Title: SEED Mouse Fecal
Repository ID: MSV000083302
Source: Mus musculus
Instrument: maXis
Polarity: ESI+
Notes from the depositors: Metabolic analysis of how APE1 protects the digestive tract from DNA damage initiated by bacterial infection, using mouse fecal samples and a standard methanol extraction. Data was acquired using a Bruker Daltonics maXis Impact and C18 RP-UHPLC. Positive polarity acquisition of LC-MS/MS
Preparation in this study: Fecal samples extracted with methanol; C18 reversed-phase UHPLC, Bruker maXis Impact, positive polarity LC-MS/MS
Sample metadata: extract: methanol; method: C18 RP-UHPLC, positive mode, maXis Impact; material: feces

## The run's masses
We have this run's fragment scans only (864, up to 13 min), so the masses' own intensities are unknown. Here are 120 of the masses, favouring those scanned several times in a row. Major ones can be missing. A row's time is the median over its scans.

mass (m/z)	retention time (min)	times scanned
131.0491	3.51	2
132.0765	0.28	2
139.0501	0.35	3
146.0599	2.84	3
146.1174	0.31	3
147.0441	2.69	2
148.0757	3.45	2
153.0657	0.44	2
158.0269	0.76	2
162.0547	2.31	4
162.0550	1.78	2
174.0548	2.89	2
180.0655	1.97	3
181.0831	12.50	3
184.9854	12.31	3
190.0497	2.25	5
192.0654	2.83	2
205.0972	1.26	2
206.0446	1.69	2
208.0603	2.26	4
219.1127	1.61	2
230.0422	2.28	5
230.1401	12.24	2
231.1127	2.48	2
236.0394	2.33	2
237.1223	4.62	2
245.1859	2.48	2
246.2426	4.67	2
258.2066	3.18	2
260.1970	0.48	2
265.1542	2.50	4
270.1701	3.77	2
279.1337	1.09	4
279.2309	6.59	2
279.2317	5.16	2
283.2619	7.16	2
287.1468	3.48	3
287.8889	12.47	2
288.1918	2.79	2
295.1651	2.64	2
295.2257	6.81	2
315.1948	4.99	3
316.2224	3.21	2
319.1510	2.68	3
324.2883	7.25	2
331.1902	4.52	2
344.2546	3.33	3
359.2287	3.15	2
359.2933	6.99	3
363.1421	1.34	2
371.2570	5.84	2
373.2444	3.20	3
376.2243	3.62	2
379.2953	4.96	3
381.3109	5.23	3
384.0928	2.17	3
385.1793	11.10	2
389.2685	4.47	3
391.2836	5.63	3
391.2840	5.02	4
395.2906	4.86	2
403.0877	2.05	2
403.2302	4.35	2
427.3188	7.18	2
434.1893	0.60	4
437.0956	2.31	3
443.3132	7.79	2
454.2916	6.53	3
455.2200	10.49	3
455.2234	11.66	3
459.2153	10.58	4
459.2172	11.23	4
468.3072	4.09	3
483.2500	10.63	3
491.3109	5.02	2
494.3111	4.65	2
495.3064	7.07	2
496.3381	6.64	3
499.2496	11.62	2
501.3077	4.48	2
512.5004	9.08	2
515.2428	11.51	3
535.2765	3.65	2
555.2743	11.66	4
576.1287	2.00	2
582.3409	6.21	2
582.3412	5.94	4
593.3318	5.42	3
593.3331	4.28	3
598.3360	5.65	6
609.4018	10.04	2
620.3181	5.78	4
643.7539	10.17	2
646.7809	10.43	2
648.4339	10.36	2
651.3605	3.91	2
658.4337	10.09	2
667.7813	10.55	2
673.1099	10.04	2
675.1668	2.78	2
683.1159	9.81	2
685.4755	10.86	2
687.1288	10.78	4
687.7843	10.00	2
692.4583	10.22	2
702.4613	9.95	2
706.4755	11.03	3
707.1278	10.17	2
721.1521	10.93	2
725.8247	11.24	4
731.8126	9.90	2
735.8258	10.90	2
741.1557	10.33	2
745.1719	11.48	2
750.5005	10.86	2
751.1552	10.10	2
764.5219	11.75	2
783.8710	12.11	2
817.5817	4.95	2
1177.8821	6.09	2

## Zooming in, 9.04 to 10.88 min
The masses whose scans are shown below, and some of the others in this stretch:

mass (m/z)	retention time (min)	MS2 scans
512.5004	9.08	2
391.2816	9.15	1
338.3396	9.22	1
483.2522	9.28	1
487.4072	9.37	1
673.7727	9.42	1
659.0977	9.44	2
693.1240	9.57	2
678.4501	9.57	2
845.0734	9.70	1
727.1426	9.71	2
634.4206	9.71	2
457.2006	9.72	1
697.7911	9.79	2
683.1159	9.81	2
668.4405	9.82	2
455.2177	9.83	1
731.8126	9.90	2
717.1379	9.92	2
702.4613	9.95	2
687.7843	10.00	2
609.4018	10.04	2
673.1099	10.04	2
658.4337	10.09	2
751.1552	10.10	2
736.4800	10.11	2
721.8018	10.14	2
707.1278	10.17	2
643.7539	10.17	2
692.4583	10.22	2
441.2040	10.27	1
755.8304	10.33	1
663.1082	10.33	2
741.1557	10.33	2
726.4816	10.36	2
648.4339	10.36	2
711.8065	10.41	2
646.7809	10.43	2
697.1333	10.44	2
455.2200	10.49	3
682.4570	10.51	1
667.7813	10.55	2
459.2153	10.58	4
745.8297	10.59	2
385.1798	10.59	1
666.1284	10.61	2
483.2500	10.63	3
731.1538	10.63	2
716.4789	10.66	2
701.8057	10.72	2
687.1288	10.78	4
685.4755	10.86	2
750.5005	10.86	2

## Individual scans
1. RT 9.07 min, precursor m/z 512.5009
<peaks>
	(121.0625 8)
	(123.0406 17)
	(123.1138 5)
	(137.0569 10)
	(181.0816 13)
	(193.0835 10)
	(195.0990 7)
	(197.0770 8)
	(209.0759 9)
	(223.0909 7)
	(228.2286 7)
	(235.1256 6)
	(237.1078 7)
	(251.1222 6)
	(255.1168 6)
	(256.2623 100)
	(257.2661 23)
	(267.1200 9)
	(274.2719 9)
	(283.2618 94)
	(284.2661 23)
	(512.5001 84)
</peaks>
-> Ion formula probably C32H66NO3+. A better scan would help confirm this. Estimated probability 0.78.
Peaks: 256.2623 C16H34NO+ | 274.2719 C16H36NO2+ | 283.2618 C18H35O2+ | 512.5001 C32H66NO3+ (precursor)

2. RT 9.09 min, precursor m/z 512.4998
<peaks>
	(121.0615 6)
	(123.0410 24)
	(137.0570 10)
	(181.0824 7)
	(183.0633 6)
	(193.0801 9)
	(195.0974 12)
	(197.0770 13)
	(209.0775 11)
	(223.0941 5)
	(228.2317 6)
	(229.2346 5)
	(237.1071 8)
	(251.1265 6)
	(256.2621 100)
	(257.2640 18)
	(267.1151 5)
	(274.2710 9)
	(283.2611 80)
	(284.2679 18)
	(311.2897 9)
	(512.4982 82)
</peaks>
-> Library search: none. Candidate ion formulas, none certain: C32H66NO3+, score 0.15.

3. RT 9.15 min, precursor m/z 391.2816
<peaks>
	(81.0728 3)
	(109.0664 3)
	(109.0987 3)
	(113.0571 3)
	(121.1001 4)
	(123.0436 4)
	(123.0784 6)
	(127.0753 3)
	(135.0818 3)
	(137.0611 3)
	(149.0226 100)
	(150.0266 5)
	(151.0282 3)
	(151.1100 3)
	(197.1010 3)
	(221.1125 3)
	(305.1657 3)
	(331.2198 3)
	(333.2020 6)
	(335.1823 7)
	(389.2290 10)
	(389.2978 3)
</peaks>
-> Likely formula C24H38O4 ([M+H]+, ion C24H39O4+). A better scan would help confirm this. Estimated probability 0.81.
Peaks: 123.0436 C7H7O2+ | 149.0226 C8H5O3+

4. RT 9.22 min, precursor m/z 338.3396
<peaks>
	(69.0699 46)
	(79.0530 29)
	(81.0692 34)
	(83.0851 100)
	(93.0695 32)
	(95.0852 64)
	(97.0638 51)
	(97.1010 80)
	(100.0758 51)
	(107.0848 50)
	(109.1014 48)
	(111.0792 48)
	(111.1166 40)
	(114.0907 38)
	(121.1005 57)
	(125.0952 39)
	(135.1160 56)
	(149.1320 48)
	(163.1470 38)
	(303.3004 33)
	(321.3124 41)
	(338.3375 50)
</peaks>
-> [M+H]+ of FA 22:1 amide, C22H43NO; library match, given at the level the spectrum supports.
Peaks: 69.0699 C5H9+ | 81.0692 C6H9+ | 83.0851 C6H11+ | 93.0695 C7H9+ | 95.0852 C7H11+ | 97.0638 C6H9O+ | 97.1010 C7H13+ | 100.0758 C5H10NO+ | 107.0848 C8H11+ | 109.1014 C8H13+ | 111.0792 C7H11O+ | 111.1166 C8H15+ | 114.0907 C6H12NO+ | 121.1005 C9H13+ | 125.0952 C8H13O+ | 135.1160 C10H15+ | 149.1320 C11H17+ | 163.1470 C12H19+ | 321.3124 C22H41O+ (NH3 lost) | 338.3375 C22H44NO+ (precursor)

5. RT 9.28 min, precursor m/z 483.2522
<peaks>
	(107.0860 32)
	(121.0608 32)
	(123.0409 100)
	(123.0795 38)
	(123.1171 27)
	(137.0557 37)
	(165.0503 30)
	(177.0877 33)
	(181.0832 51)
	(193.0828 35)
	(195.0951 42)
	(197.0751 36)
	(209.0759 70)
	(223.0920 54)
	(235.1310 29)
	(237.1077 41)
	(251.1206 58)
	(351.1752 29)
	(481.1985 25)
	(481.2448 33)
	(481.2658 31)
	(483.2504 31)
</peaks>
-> Ion formula probably C23H40NaO9+. A better scan would help confirm this. Estimated probability 0.69.
Peaks: 107.0860 C8H11+ | 123.0409 C5H8NaO2+ | 123.0795 C8H11O+ | 123.1171 C9H15+ | 177.0877 C9H14NaO2+ | 181.0832 C8H14NaO3+ | 193.0828 C9H14NaO3+ | 223.0920 C10H16NaO4+ | 237.1077 C11H18NaO4+ | 351.1752 C17H28NaO6+

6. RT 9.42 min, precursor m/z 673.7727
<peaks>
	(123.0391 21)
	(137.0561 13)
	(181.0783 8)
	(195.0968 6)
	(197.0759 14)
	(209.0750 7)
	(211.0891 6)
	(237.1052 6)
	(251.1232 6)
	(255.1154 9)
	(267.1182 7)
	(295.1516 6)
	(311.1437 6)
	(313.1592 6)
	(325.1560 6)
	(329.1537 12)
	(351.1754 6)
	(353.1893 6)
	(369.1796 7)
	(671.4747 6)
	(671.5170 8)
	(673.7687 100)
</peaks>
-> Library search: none. No formula scored well.

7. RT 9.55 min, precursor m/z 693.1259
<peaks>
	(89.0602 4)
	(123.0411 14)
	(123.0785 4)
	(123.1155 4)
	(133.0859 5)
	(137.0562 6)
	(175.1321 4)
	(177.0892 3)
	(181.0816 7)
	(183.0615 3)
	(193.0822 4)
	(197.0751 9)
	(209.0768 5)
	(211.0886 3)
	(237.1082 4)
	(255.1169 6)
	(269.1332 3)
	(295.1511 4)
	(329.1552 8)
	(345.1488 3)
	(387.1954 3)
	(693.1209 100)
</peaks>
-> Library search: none. No formula scored well. By mass alone: 89.0602 C4H9O2+.

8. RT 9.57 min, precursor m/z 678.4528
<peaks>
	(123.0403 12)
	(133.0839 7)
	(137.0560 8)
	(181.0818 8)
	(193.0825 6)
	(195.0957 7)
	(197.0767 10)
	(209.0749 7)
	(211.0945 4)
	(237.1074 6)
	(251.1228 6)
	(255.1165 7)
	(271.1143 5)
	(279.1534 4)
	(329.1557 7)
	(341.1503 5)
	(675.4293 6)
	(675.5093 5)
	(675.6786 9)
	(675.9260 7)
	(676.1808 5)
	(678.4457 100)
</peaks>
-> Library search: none. No formula scored well.

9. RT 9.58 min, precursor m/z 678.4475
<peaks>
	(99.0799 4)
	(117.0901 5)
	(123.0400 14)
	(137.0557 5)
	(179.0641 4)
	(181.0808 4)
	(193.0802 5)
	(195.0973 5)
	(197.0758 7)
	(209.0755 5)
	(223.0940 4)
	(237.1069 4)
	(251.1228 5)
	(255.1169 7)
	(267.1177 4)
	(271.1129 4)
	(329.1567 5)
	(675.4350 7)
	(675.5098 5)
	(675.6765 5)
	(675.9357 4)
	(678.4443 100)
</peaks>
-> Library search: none. No formula scored well.

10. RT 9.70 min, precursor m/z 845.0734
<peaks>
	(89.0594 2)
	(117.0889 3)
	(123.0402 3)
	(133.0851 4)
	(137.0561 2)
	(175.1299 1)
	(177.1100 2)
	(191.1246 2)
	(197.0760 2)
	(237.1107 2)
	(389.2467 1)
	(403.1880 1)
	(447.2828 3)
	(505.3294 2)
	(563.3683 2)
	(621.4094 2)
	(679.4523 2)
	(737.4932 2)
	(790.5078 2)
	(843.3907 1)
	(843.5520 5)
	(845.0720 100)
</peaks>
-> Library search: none. No formula scored well. By mass alone: 89.0594 C4H9O2+.

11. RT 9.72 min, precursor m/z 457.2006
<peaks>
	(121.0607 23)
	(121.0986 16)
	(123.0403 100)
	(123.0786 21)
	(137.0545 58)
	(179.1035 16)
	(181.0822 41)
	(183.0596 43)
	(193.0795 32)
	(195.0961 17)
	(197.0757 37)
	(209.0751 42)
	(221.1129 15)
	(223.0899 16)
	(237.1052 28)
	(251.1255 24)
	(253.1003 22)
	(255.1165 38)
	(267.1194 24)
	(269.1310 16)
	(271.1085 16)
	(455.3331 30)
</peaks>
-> Ion formula probably C20H34NaO10+. A better scan would help confirm this. Much of the strong signal is not assigned to this ion.

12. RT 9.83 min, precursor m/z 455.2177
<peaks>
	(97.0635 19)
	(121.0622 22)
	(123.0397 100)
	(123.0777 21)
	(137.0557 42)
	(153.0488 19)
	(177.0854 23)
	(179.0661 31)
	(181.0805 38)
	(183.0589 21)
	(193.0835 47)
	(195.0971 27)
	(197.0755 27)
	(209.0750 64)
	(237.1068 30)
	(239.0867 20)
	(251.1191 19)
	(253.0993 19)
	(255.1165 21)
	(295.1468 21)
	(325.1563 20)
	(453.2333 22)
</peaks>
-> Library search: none. No formula scored well.

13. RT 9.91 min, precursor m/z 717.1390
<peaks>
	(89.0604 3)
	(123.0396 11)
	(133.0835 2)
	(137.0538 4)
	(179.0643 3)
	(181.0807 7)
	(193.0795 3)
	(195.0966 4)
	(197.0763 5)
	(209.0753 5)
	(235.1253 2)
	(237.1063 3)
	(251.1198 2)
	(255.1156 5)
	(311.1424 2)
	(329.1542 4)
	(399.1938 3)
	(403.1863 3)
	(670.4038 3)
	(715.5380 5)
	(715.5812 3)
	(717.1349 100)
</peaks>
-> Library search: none. No formula scored well. By mass alone: 89.0604 C4H9O2+.

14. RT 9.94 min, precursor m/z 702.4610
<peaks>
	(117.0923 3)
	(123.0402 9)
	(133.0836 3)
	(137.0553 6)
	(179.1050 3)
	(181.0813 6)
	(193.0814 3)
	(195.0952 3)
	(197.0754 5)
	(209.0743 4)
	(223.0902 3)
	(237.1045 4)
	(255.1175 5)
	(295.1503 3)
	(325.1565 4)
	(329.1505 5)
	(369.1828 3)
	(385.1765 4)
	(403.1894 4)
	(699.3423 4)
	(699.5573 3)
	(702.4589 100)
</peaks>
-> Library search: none. No formula scored well.

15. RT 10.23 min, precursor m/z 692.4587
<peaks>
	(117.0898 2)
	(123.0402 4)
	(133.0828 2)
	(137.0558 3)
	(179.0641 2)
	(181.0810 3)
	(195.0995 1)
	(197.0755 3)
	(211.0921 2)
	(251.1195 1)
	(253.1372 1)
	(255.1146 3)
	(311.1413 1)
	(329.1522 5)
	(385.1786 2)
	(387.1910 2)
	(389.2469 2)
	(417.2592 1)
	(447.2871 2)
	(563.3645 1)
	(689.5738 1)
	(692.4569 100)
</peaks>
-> Ion formula probably C35H66NO12+. The call may need more than this one scan.

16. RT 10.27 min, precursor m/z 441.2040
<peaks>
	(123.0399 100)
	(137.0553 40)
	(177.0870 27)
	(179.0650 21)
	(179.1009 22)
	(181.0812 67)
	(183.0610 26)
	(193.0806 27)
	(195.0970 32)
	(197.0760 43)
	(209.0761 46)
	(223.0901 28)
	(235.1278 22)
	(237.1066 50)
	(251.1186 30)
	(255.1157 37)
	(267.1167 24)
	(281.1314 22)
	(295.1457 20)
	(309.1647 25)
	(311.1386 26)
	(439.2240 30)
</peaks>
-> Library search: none. No formula scored well. Mass differences fit C6H10O4 to 295.1457.

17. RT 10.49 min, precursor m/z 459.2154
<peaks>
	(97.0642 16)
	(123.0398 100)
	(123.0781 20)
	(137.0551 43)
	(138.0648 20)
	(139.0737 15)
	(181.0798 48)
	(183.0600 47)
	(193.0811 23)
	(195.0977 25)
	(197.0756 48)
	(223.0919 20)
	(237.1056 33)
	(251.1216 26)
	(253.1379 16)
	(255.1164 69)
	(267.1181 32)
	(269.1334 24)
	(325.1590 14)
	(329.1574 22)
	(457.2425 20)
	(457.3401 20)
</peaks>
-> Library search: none. Candidate ion formulas, none certain: C21H35N2O7S+, score 0.12.

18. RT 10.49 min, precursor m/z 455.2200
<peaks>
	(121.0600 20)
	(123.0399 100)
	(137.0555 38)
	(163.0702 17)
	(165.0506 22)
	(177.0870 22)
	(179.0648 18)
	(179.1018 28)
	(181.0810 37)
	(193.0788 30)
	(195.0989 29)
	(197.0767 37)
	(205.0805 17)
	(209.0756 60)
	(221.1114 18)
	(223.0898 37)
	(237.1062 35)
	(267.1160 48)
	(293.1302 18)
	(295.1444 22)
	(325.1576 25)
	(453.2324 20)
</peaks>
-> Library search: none. Candidate ion formulas, none certain: C22H35N2O6S+, score 0.17.

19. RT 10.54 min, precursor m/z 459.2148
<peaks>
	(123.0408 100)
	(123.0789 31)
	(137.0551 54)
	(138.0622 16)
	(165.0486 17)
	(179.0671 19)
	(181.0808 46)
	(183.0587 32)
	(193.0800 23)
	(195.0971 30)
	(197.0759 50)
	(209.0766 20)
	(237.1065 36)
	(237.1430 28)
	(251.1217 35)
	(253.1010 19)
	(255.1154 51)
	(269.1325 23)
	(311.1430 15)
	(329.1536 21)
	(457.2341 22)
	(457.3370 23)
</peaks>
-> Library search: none. Candidate ion formulas, none certain: C21H35N2O7S+, score 0.13.

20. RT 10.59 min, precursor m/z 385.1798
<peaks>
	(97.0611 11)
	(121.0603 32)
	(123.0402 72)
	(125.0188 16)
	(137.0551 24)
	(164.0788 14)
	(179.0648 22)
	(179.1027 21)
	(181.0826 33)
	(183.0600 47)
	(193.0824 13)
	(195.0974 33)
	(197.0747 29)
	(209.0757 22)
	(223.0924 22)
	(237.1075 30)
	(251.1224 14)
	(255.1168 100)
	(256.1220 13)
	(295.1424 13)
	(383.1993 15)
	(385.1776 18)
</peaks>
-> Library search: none. No formula scored well.

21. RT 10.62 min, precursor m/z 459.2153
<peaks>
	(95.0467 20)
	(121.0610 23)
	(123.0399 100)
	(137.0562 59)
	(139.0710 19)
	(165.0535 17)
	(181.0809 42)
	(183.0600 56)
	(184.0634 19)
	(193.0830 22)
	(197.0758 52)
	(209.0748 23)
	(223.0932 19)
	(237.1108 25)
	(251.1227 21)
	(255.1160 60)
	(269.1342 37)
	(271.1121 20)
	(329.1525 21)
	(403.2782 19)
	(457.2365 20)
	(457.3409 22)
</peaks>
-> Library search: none. Candidate ion formulas, none certain: C21H35N2O7S+, score 0.13.

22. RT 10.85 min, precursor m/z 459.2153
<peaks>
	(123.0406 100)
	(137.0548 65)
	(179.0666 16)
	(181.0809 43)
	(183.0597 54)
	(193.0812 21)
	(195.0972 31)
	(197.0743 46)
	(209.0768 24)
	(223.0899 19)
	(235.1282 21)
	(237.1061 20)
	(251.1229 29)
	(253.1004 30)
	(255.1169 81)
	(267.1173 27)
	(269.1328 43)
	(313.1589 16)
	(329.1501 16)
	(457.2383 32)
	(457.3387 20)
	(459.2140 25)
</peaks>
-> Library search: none. Candidate ion formulas, none certain: C21H35N2O7S+, score 0.11. Mass differences fit C6H10O4 to 313.1589.

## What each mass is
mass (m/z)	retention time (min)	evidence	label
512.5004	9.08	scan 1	tentatively C32H66NO3+
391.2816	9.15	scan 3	probably C24H38O4 [M+H]+
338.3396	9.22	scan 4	putatively FA 22:1 amide, C22H43NO [M+H]+, usually a lab contaminant
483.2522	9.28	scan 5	tentatively C23H40NaO9+
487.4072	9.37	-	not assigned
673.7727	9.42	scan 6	not assigned
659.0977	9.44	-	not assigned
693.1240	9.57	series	probably a PEG-type polymer or detergent, in a series with steps of C2H4O
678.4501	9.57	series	probably a PEG-type polymer or detergent, in a series with steps of C2H4O
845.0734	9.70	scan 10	not assigned
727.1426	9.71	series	probably a PEG-type polymer or detergent, in a series with steps of C2H4O
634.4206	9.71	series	probably a PEG-type polymer or detergent, in a series with steps of C2H4O
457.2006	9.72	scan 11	tentatively C20H34NaO10+ (the spectrum may be mixed)
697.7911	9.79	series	probably a PEG-type polymer or detergent, in a series with steps of C2H4O
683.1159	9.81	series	probably a PEG-type polymer or detergent, in a series with steps of C2H4O
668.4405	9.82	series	probably a PEG-type polymer or detergent, in a series with steps of C2H4O
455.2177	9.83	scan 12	not assigned
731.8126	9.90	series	probably a PEG-type polymer or detergent, in a series with steps of C2H4O
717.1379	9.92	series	probably a PEG-type polymer or detergent, in a series with steps of C2H4O
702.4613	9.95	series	probably a PEG-type polymer or detergent, in a series with steps of C2H4O
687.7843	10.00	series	probably a PEG-type polymer or detergent, in a series with steps of C2H4O
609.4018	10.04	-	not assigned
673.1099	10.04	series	probably a PEG-type polymer or detergent, in a series with steps of C2H4O
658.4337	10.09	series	probably a PEG-type polymer or detergent, in a series with steps of C2H4O
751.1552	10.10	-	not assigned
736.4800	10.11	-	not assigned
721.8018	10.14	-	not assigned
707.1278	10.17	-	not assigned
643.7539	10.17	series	probably a PEG-type polymer or detergent, in a series with steps of C2H4O
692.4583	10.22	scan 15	tentatively C35H66NO12+
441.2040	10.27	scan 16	not assigned
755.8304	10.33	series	probably a PEG-type polymer or detergent, in a series with steps of C2H4O
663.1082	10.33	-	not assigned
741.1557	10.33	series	probably a PEG-type polymer or detergent, in a series with steps of C2H4O
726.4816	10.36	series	probably a PEG-type polymer or detergent, in a series with steps of C2H4O
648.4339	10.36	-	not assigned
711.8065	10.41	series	probably a PEG-type polymer or detergent, in a series with steps of C2H4O
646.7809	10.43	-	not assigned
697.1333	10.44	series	probably a PEG-type polymer or detergent, in a series with steps of C2H4O
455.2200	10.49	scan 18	not assigned
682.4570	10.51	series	probably a PEG-type polymer or detergent, in a series with steps of C2H4O
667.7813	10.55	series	probably a PEG-type polymer or detergent, in a series with steps of C2H4O
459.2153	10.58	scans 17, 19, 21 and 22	not assigned
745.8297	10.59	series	probably a PEG-type polymer or detergent, in a series with steps of C2H4O
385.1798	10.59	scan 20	not assigned
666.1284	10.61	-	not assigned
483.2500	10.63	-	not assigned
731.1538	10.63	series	probably a PEG-type polymer or detergent, in a series with steps of C2H4O
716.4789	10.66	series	probably a PEG-type polymer or detergent, in a series with steps of C2H4O
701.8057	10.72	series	probably a PEG-type polymer or detergent, in a series with steps of C2H4O
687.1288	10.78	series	probably a PEG-type polymer or detergent, in a series with steps of C2H4O
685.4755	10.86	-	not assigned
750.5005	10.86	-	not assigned